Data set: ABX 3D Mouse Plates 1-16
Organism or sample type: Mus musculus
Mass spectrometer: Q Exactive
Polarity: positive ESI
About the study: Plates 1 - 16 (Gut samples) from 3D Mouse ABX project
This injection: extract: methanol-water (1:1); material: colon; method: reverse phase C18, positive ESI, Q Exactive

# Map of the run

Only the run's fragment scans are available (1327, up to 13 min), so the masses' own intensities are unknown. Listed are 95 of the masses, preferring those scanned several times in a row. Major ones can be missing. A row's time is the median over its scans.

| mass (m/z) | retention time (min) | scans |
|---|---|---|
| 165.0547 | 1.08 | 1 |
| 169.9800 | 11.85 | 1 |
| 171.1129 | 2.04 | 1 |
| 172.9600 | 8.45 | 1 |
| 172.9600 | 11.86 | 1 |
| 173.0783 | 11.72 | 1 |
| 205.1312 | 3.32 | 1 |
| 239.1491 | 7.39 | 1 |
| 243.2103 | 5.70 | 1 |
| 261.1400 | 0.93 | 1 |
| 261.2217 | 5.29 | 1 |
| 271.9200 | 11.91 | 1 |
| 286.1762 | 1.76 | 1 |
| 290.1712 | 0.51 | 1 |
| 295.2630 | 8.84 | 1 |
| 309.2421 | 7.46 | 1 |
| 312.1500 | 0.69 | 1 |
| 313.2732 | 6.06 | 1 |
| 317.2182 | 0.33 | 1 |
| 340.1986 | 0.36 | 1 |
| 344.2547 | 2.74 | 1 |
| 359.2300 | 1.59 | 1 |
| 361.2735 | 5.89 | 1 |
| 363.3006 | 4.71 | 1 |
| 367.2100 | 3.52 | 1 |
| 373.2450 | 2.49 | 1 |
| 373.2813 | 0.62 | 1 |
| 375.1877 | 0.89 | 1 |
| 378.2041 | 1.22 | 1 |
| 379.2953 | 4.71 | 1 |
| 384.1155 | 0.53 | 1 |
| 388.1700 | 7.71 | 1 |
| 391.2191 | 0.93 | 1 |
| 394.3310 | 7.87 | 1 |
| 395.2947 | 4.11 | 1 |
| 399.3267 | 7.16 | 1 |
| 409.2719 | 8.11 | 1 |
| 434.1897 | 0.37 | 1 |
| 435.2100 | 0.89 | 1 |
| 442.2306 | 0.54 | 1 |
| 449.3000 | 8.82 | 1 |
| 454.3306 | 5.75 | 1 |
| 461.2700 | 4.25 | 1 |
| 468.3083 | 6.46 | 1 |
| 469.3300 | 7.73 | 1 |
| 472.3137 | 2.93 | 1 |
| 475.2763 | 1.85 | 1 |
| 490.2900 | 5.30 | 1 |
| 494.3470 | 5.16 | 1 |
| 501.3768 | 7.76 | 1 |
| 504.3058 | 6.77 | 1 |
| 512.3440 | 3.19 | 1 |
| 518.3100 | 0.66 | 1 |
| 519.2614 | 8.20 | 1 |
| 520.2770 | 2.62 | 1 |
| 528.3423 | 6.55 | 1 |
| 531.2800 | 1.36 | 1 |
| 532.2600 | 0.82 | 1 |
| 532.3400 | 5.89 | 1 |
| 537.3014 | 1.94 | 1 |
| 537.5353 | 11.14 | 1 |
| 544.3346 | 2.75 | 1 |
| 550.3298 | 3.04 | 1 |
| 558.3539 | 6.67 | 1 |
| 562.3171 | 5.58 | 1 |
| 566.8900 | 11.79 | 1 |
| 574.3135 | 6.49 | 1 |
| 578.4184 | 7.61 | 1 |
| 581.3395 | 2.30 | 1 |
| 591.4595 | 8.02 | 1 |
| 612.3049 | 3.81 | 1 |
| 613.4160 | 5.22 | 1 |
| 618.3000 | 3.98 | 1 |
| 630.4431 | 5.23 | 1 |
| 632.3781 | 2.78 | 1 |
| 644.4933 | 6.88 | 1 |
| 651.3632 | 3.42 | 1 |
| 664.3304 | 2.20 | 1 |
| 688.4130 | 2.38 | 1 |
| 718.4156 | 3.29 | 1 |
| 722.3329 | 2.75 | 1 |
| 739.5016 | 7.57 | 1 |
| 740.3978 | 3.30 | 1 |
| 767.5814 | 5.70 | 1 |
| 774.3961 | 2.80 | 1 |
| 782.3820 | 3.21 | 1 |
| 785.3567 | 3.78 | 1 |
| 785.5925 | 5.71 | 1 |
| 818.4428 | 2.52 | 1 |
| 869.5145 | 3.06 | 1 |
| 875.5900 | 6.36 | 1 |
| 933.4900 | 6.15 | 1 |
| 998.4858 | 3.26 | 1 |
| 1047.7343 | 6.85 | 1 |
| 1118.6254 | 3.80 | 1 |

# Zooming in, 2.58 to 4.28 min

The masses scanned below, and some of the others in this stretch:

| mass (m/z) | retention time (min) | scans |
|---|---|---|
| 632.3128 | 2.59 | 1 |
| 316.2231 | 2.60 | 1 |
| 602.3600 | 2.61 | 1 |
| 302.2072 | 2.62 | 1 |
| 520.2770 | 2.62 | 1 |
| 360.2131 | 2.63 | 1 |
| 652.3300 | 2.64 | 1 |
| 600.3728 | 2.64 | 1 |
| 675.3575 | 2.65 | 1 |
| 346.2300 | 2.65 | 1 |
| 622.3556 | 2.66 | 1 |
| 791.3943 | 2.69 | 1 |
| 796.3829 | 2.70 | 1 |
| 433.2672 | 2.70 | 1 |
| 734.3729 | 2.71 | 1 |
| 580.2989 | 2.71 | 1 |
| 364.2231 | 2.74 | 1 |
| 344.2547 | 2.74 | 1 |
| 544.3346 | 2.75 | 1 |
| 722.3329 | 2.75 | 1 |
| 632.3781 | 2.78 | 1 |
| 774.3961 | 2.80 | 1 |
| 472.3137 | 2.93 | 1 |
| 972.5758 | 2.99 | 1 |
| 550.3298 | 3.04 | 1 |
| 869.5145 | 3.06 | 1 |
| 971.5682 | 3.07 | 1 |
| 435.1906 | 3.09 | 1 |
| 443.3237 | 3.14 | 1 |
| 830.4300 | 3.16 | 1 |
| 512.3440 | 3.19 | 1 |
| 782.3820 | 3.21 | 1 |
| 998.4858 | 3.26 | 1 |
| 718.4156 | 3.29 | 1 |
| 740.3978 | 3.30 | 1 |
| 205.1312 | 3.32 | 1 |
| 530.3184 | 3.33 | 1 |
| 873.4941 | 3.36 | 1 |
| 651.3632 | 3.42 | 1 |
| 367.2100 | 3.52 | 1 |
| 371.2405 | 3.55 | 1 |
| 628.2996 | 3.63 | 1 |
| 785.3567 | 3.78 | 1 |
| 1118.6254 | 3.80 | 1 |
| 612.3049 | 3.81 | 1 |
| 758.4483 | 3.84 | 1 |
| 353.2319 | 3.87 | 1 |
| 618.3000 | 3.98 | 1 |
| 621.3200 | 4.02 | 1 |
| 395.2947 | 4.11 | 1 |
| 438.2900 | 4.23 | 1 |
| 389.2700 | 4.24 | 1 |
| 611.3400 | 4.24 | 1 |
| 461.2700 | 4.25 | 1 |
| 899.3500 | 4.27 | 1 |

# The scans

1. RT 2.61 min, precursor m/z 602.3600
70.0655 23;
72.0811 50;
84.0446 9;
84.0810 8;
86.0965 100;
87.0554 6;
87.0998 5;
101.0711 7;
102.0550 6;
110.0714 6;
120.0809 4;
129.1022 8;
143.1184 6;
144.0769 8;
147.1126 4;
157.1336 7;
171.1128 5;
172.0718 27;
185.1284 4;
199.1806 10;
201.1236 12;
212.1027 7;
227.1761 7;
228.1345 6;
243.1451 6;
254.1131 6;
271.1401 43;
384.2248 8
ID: Small ions: 172.0718 C6H10N3O3+, 157.1336 C8H17N2O+, 144.0769 C5H10N3O2+, 143.1184 C7H15N2O+, 110.0714 C5H8N3+, 102.0550 C4H8NO2+, 101.0711 C4H9N2O+, 87.0554 C3H7N2O+, 86.0965 C5H12N+, 84.0810 C5H10N+, 84.0446 C4H6NO+, 72.0811 C4H10N+, 70.0655 C4H8N+. Commonly read as 86.0965 (leucine or isoleucine immonium), 70.0655 (proline immonium), though other structures fit. Formula: undetermined. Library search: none.

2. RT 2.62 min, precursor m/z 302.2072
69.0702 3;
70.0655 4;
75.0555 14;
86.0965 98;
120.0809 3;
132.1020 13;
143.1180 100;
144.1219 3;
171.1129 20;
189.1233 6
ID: Ion C14H28N3O4+, likely [M+H]+ of C14H27N3O4; structure open.
Fragment ions:
- 189.1233 = C8H17N2O3+
- 171.1129 = C8H15N2O2+
- 143.1180 = C7H15N2O+
- 132.1020 = C6H14NO2+
- 86.0965 = C5H12N+
- 75.0555 = C2H7N2O+
Candidates for C14H27N3O4 [M+H]+, with the chance of each:
- Gly-Ile-Ile, CCC(C)C(NC(=O)C(NC(=O)CN)C(C)CC)C(=O)O: 17%
- Gly-Leu-Ile, CCC(C)C(NC(=O)C(CC(C)C)NC(=O)CN)C(=O)O: 5%
- Gly-Ile-Leu, CCC(C)C(NC(=O)CN)C(=O)NC(CC(C)C)C(=O)O: 4%
- something else: 74%

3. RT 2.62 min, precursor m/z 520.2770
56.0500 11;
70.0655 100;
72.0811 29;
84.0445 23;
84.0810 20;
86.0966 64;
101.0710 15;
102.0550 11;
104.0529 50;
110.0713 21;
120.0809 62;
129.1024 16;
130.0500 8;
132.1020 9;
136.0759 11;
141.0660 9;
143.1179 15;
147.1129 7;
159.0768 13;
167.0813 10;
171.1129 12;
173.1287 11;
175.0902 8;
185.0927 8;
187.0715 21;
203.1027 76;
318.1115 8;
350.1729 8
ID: Ion C25H38N5O7+, likely [M+H]+ of C25H37N5O7; structure open.
Fragment ions:
- 203.1027 = C8H15N2O4+
- 187.0715 = C7H11N2O4+
- 185.0927 = C8H13N2O3+
- 173.1287 = C8H17N2O2+
- 171.1129 = C8H15N2O2+
- 167.0813 = C8H11N2O2+
- 159.0768 = C6H11N2O3+
- 147.1129 = C6H15N2O2+
- 143.1179 = C7H15N2O+
- 141.0660 = C6H9N2O2+
- 136.0759 = C8H10NO+
- 132.1020 = C6H14NO2+
- 130.0500 = C5H8NO3+
- 129.1024 = C6H13N2O+
- 120.0809 = C8H10N+
- 110.0713 = C5H8N3+
- 102.0550 = C4H8NO2+
- 101.0710 = C4H9N2O+
- 86.0966 = C5H12N+
- 84.0810 = C5H10N+
- 84.0445 = C4H6NO+
- 72.0811 = C4H10N+
- 70.0655 = C4H8N+
- 56.0500 = C3H6N+

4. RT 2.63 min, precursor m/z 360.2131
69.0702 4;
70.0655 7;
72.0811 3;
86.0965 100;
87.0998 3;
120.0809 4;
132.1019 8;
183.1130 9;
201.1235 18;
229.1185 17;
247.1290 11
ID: Ion C16H30N3O6+, likely [M+H]+ of C16H29N3O6; structure open.
Fragment ions:
- 247.1290 = C10H19N2O5+
- 229.1185 = C10H17N2O4+
- 201.1235 = C9H17N2O3+
- 183.1130 = C9H15N2O2+
- 132.1019 = C6H14NO2+
- 86.0965 = C5H12N+
- 70.0655 = C4H8N+
- 69.0702 = C5H9+
Candidates for C16H29N3O6 [M+H]+, with the chance of each:
- Ile-Asp-Ile, CCC(C)C(N)C(=O)NC(CC(=O)O)C(=O)NC(C(=O)O)C(C)CC: 13%
- Leu-Asp-Ile, CCC(C)C(NC(=O)C(CC(=O)O)NC(=O)C(N)CC(C)C)C(=O)O: 8%
- Ile-Asp-Leu, CCC(C)C(N)C(=O)NC(CC(=O)O)C(=O)NC(CC(C)C)C(=O)O: 6%
- Leu-Asp-Leu, CC(C)CC(N)C(=O)NC(CC(=O)O)C(=O)NC(CC(C)C)C(=O)O: 6%
- something else: 67%

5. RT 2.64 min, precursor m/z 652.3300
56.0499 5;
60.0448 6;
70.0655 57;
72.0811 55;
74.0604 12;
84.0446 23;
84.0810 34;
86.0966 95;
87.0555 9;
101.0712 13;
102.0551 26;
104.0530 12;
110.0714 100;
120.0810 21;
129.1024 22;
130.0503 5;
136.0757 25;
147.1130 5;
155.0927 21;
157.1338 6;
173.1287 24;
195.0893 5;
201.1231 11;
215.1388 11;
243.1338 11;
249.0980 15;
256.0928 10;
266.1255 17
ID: Best ion formula, uncertain: C29H46N7O10+. This ion alone may not settle the call.
Fragment ions:
- 266.1255 = C11H16N5O3+
- 256.0928 = C10H14N3O5+
- 243.1338 = C11H19N2O4+
- 215.1388 = C10H19N2O3+
- 201.1231 = C9H17N2O3+
- 173.1287 = C8H17N2O2+
- 157.1338 = C8H17N2O+
- 155.0927 = C6H11N4O+
- 147.1130 = C6H15N2O2+
- 136.0757 = C8H10NO+
- 130.0503 = C5H8NO3+
- 129.1024 = C6H13N2O+
- 120.0810 = C8H10N+
- 110.0714 = C5H8N3+
- 102.0551 = C4H8NO2+
- 101.0712 = C4H9N2O+
- 87.0555 = C3H7N2O+
- 86.0966 = C5H12N+
- 84.0810 = C5H10N+
- 84.0446 = C4H6NO+
- 74.0604 = C3H8NO+
- 72.0811 = C4H10N+
- 70.0655 = C4H8N+
- 60.0448 = C2H6NO+
- 56.0499 = C3H6N+

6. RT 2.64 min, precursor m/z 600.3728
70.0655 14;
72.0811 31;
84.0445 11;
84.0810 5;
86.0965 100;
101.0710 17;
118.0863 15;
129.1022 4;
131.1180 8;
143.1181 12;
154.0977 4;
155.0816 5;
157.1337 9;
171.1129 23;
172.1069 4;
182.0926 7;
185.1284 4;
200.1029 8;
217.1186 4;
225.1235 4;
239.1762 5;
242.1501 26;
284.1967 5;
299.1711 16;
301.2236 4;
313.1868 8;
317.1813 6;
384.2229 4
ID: Ion C27H50N7O8+, likely [M+H]+ of C27H49N7O8; structure open.
Fragment ions:
- 384.2229 = C17H30N5O5+
- 317.1813 = C13H25N4O5+
- 284.1967 = C14H26N3O3+
- 242.1501 = C11H20N3O3+
- 239.1762 = C13H23N2O2+
- 225.1235 = C11H17N2O3+
- 217.1186 = C9H17N2O4+
- 200.1029 = C8H14N3O3+
- 185.1284 = C9H17N2O2+
- 182.0926 = C8H12N3O2+
- 171.1129 = C8H15N2O2+
- 157.1337 = C8H17N2O+
- 155.0816 = C7H11N2O2+
- 154.0977 = C7H12N3O+
- 143.1181 = C7H15N2O+
- 131.1180 = C6H15N2O+
- 118.0863 = C5H12NO2+
- 101.0710 = C4H9N2O+
- 86.0965 = C5H12N+
- 84.0810 = C5H10N+
- 84.0445 = C4H6NO+
- 72.0811 = C4H10N+
- 70.0655 = C4H8N+

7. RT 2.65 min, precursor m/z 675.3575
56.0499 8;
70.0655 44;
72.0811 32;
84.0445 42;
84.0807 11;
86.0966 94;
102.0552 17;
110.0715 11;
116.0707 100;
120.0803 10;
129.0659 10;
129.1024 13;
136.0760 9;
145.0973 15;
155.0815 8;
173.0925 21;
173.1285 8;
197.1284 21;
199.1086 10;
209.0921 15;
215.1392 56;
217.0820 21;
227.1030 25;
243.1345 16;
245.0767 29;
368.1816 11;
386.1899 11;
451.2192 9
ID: Small ions: 173.0925 C7H13N2O3+, 145.0973 C6H13N2O2+, 136.0760 C8H10NO+, 129.1024 C6H13N2O+, 129.0659 C5H9N2O2+, 120.0803 C8H10N+, 116.0707 C5H10NO2+, 110.0715 C5H8N3+, 102.0552 C4H8NO2+, 86.0966 C5H12N+, 84.0807 C5H10N+, 84.0445 C4H6NO+, 72.0811 C4H10N+, 70.0655 C4H8N+, 56.0499 C3H6N+. Commonly read as 86.0966 (leucine or isoleucine immonium), 84.0445 (glutamate or glutamine fragment), 70.0655 (proline immonium), though other structures fit. Formula: undetermined. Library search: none.

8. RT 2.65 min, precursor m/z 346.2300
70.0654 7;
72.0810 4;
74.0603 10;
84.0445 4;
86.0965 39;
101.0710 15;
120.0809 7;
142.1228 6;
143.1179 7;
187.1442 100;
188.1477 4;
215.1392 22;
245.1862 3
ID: Small ions: 142.1228 C8H16NO+, 120.0809 C8H10N+, 101.0710 C4H9N2O+, 86.0965 C5H12N+, 74.0603 C3H8NO+, 70.0654 C4H8N+. Commonly read as 86.0965 (leucine or isoleucine immonium), though other structures fit. Formula: undetermined. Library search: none.

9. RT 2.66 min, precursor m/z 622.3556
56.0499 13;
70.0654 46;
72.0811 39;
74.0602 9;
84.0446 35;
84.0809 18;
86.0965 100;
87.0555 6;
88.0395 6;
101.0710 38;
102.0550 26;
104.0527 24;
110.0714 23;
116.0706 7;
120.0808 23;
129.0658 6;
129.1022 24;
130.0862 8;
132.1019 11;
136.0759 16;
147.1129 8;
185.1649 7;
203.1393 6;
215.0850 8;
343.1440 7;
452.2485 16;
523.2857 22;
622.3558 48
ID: Comes out with scan 6, and the two masses fit one molecule, C27H49N7O8, as [M+H]+ there and [M+Na]+ here. Without that clue: Small ions: 147.1129 C6H15N2O2+, 136.0759 C8H10NO+, 132.1019 C6H14NO2+, 129.1022 C6H13N2O+, 129.0658 C5H9N2O2+, 120.0808 C8H10N+, 116.0706 C5H10NO2+, 110.0714 C5H8N3+, 102.0550 C4H8NO2+, 101.0710 C4H9N2O+, 88.0395 C3H6NO2+, 87.0555 C3H7N2O+, 86.0965 C5H12N+, 84.0809 C5H10N+, 84.0446 C4H6NO+, 74.0602 C3H8NO+, 72.0811 C4H10N+, 70.0654 C4H8N+, 56.0499 C3H6N+. Commonly read as 136.0759 (tyrosine immonium), 120.0808 (phenylalanine immonium), 110.0714 (histidine immonium), though other structures fit. Formula candidates: C28H52N3O12+ 0.21. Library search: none.

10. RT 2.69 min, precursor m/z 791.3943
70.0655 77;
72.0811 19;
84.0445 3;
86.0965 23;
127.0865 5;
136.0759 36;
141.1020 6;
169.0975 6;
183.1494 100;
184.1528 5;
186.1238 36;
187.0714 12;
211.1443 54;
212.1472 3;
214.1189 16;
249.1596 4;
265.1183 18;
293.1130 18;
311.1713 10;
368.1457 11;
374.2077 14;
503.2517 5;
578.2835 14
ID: Ion C36H55N8O12+, likely [M+H]+ of C36H54N8O12; structure open. Class: Polypeptides.
Fragment ions:
- 578.2835 = C27H40N5O9+
- 293.1130 = C14H17N2O5+
- 265.1183 = C13H17N2O4+
- 249.1596 = C14H21N2O2+
- 214.1189 = C9H16N3O3+
- 211.1443 = C11H19N2O2+
- 187.0714 = C7H11N2O4+
- 186.1238 = C8H16N3O2+
- 183.1494 = C10H19N2O+
- 169.0975 = C8H13N2O2+
- 141.1020 = C7H13N2O+
- 136.0759 = C8H10NO+
- 127.0865 = C6H11N2O+
- 86.0965 = C5H12N+
- 72.0811 = C4H10N+
- 70.0655 = C4H8N+

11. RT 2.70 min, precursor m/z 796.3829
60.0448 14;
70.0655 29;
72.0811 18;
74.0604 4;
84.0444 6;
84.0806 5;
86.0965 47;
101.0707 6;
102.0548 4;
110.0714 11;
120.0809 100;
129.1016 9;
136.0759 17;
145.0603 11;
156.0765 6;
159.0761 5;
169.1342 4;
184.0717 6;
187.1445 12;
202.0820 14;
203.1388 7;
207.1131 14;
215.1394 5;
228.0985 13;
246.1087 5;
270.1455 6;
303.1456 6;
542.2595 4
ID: Best ion formula, uncertain: C34H54N9O13+. This ion alone may not settle the call.
Fragment ions:
- 246.1087 = C9H16N3O5+
- 215.1394 = C10H19N2O3+
- 207.1131 = C11H15N2O2+
- 203.1388 = C9H19N2O3+
- 202.0820 = C7H12N3O4+
- 187.1445 = C9H19N2O2+
- 184.0717 = C7H10N3O3+
- 169.1342 = C9H17N2O+
- 159.0761 = C6H11N2O3+
- 156.0765 = C6H10N3O2+
- 145.0603 = C5H9N2O3+
- 136.0759 = C8H10NO+
- 129.1016 = C6H13N2O+
- 120.0809 = C8H10N+
- 110.0714 = C5H8N3+
- 102.0548 = C4H8NO2+
- 101.0707 = C4H9N2O+
- 86.0965 = C5H12N+
- 84.0806 = C5H10N+
- 84.0444 = C4H6NO+
- 74.0604 = C3H8NO+
- 72.0811 = C4H10N+
- 70.0655 = C4H8N+
- 60.0448 = C2H6NO+

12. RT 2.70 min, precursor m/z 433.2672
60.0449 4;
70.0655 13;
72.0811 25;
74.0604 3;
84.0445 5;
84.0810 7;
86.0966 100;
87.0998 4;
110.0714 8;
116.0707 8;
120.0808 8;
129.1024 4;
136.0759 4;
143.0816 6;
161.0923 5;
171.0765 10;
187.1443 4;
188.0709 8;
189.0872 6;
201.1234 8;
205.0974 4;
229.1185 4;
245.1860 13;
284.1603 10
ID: Best ion formula, uncertain: C19H37N4O7+.
Fragment ions:
- 284.1603 = C13H22N3O4+
- 245.1860 = C12H25N2O3+
- 201.1234 = C9H17N2O3+
- 189.0872 = C7H13N2O4+
- 188.0709 = C11H10NO2+
- 171.0765 = C7H11N2O3+
- 161.0923 = C6H13N2O3+
- 143.0816 = C6H11N2O2+
- 136.0759 = C8H10NO+
- 129.1024 = C6H13N2O+
- 120.0808 = C8H10N+
- 116.0707 = C5H10NO2+
- 110.0714 = C5H8N3+
- 86.0966 = C5H12N+
- 84.0810 = C5H10N+
- 84.0445 = C4H6NO+
- 72.0811 = C4H10N+
- 70.0655 = C4H8N+

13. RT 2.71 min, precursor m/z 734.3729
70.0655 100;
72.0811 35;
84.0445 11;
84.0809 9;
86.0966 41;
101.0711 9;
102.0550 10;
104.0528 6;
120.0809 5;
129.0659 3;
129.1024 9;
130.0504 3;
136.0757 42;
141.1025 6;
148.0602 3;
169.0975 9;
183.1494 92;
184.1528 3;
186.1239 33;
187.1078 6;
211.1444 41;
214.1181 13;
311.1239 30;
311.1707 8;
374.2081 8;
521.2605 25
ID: Ion C34H52N7O11+, likely [M+H]+ of C34H51N7O11; structure open.
Fragment ions:
- 521.2605 = C25H37N4O8+
- 311.1239 = C14H19N2O6+
- 214.1181 = C9H16N3O3+
- 211.1444 = C11H19N2O2+
- 187.1078 = C8H15N2O3+
- 186.1239 = C8H16N3O2+
- 183.1494 = C10H19N2O+
- 169.0975 = C8H13N2O2+
- 141.1025 = C7H13N2O+
- 136.0757 = C8H10NO+
- 129.1024 = C6H13N2O+
- 120.0809 = C8H10N+
- 102.0550 = C4H8NO2+
- 101.0711 = C4H9N2O+
- 86.0966 = C5H12N+
- 84.0809 = C5H10N+
- 84.0445 = C4H6NO+
- 72.0811 = C4H10N+
- 70.0655 = C4H8N+

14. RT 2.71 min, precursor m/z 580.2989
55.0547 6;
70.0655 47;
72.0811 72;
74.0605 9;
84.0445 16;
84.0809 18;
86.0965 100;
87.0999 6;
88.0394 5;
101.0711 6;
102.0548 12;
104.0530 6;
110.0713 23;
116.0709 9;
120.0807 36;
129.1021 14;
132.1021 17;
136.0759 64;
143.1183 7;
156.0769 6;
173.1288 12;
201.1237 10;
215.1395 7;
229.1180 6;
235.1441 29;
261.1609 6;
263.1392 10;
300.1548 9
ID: Small ions: 173.1288 C8H17N2O2+, 156.0769 C6H10N3O2+, 143.1183 C7H15N2O+, 136.0759 C8H10NO+, 132.1021 C6H14NO2+, 120.0807 C8H10N+, 116.0709 C5H10NO2+, 110.0713 C5H8N3+, 102.0548 C4H8NO2+, 101.0711 C4H9N2O+, 88.0394 C3H6NO2+, 86.0965 C5H12N+, 84.0809 C5H10N+, 84.0445 C4H6NO+, 74.0605 C3H8NO+, 72.0811 C4H10N+, 70.0655 C4H8N+, 55.0547 C4H7+. Commonly read as 136.0759 (tyrosine immonium), 120.0807 (phenylalanine immonium), 110.0713 (histidine immonium), though other structures fit. Formula: undetermined. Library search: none.

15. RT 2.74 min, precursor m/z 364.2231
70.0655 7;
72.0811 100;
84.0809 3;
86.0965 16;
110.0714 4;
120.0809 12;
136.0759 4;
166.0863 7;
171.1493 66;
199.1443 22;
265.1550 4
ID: [M+H]+ of C19H29N3O4; probably Val-Val-Phe, CC(C)C(N)C(=O)NC(C(=O)NC(Cc1ccccc1)C(=O)O)C(C)C or a near isomer. Class: Polypeptides.
Fragment ions:
- 265.1550 = C14H21N2O3+ (C5H9NO lost)
- 199.1443 = C10H19N2O2+
- 171.1493 = C9H19N2O+
- 166.0863 = C9H12NO2+
- 120.0809 = C8H10N+
- 86.0965 = C5H12N+
- 72.0811 = C4H10N+
- 70.0655 = C4H8N+

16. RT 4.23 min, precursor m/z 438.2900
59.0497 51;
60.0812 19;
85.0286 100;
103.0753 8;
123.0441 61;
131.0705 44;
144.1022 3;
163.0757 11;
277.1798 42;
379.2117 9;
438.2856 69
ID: Small ions: 131.0705 C6H11O3+, 123.0441 C7H7O2+, 85.0286 C4H5O2+, 60.0812 C3H10N+, 59.0497 C3H7O+. Commonly read as 85.0286 (the acylcarnitine marker), though other structures fit. Formula: undetermined. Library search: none.

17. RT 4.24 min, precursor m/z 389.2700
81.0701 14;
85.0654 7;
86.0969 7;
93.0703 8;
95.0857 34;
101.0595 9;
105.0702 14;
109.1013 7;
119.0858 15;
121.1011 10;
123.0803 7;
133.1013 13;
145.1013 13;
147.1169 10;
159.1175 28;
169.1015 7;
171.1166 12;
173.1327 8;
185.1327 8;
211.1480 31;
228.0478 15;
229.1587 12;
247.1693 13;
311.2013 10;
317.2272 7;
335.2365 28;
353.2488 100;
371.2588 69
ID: Ion C24H37O4+, likely [M+H-2H2O]+ of C24H40O6; structure open. Class: Steroids and steroid derivatives.
Fragment ions:
- 371.2588 = C24H35O3+ (H2O lost)
- 353.2488 = C24H33O2+ (2 H2O lost)
- 335.2365 = C24H31O+ (3 H2O lost)
- 317.2272 = C24H29+
- 311.2013 = C21H27O2+
- 247.1693 = C16H23O2+
- 229.1587 = C16H21O+
- 211.1480 = C16H19+
- 185.1327 = C14H17+
- 173.1327 = C13H17+
- 171.1166 = C13H15+
- 169.1015 = C13H13+
- 159.1175 = C12H15+
- 147.1169 = C11H15+
- 145.1013 = C11H13+
- 133.1013 = C10H13+
- 123.0803 = C8H11O+
- 121.1011 = C9H13+
- 119.0858 = C9H11+
- 109.1013 = C8H13+
- 105.0702 = C8H9+
- 101.0595 = C5H9O2+
- 95.0857 = C7H11+
- 93.0703 = C7H9+
- 85.0654 = C5H9O+
- 81.0701 = C6H9+
Candidates, with the chance of each:
- 3beta,7alpha,12alpha-Trihydroxychol-5-en-24-oic Acid, CC(CCC(=O)O)C1CCC2C3C(O)C=C4CC(O)CCC4(C)C3CC(O)C12C as [M+H-H2O]+: 11%
- CC(CCC(=O)O)C1CCC2C3C(O)C(O)C4CC(O)CCC4(C)C3CC(O)C12C as [M+H-2H2O]+: 5%
- CC(CCC(=O)O)C1CCC2C3C(=O)C(O)C4CC(O)CCC4(C)C3CCC12C as [M+H-H2O]+: 4%
- something else: 80%

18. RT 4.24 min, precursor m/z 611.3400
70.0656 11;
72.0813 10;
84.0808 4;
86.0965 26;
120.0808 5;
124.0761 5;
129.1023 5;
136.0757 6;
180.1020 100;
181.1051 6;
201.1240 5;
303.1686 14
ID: Small ions: 136.0757 C8H10NO+, 120.0808 C8H10N+, 86.0965 C5H12N+, 72.0813 C4H10N+, 70.0656 C4H8N+. Commonly read as 86.0965 (leucine or isoleucine immonium), though other structures fit. Formula: undetermined. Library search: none.

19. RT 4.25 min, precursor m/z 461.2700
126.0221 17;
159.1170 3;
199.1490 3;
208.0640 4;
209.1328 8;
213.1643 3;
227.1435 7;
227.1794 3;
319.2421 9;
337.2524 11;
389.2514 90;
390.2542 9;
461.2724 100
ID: Best ion formula, uncertain: C21H42NaO9+. This scan alone may not settle the call.
Fragment ions:
- 461.2724 = C21H42NaO9+ precursor
- 389.2514 = C18H38NaO7+ (C3H4O2 lost)
- 227.1435 = C16H19O+
- 209.1328 = C16H17+
Candidates for C21H42O9 [M+Na]+, with the chance of each:
- CCCCCCOCCOCCOCCOCCOCCOCCOCCC(=O)O: 24%
- CC(O)COC(C)COC(C)COC(C)COC(C)COC(C)COCCC(=O)O: 11%
- something else: 65%

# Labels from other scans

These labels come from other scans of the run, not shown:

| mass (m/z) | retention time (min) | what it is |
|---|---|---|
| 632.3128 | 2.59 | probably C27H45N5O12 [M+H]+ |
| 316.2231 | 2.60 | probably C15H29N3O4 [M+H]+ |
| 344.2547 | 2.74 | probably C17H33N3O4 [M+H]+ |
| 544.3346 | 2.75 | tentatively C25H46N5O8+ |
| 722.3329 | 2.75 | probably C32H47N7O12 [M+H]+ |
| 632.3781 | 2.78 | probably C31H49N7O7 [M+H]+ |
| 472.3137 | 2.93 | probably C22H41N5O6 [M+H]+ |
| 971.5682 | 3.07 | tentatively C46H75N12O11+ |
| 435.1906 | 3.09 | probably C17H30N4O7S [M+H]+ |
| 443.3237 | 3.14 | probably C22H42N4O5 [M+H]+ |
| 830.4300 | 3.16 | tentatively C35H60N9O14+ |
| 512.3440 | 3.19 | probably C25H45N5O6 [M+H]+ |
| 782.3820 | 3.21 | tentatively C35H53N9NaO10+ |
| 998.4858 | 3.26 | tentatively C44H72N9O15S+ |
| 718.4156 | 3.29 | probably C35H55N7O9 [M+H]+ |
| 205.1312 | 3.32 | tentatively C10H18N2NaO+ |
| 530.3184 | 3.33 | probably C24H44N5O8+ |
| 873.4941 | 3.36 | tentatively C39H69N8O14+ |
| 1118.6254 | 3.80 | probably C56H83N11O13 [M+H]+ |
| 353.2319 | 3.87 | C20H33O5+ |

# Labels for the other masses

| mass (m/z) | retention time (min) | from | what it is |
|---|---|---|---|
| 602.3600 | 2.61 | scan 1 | unknown |
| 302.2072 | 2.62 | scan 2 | probably C14H27N3O4 [M+H]+ |
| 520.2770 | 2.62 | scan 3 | probably C25H37N5O7 [M+H]+ |
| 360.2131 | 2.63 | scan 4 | probably C16H29N3O6 [M+H]+ |
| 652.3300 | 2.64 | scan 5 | tentatively C29H46N7O10+ |
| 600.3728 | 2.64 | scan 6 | probably C27H49N7O8 [M+H]+ |
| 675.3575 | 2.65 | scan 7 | unknown |
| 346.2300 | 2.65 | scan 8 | unknown |
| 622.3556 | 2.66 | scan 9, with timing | probably [M+Na]+ of the molecule that gives 600.3728 (C27H49N7O8) |
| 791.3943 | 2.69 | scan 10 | probably C36H54N8O12 [M+H]+ |
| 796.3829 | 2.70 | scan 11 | tentatively C34H54N9O13+ |
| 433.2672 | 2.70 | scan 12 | tentatively C19H37N4O7+ |
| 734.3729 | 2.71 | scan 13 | probably C34H51N7O11 [M+H]+ |
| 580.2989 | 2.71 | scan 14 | unknown |
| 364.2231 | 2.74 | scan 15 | likely Val-Val-Phe or an isomer, C19H29N3O4 [M+H]+ |
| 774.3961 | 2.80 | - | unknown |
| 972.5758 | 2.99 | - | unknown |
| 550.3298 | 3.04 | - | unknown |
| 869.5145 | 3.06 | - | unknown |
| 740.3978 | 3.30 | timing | probably [M+Na]+ of the molecule that gives 718.4156 (C35H55N7O9) |
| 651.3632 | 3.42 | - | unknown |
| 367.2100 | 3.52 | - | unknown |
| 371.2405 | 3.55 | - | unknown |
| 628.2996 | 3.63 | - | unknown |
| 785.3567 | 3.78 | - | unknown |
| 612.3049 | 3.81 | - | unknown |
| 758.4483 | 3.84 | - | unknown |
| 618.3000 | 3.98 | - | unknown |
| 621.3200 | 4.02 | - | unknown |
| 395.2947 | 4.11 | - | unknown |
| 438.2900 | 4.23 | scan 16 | unknown |
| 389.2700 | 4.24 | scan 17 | probably C24H40O6 [M+H-2H2O]+ |
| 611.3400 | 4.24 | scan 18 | unknown |
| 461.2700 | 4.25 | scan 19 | tentatively C21H42NaO9+ |
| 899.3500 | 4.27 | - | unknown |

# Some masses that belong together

- At 2.64 min, 2 masses probably come from one molecule, C27H49N7O8: 600.3728 [M+H]+ and 622.3556 [M+Na]+.
- At 3.29 min, 2 masses probably come from one molecule, C35H55N7O9: 718.4156 [M+H]+ and 740.3978 [M+Na]+.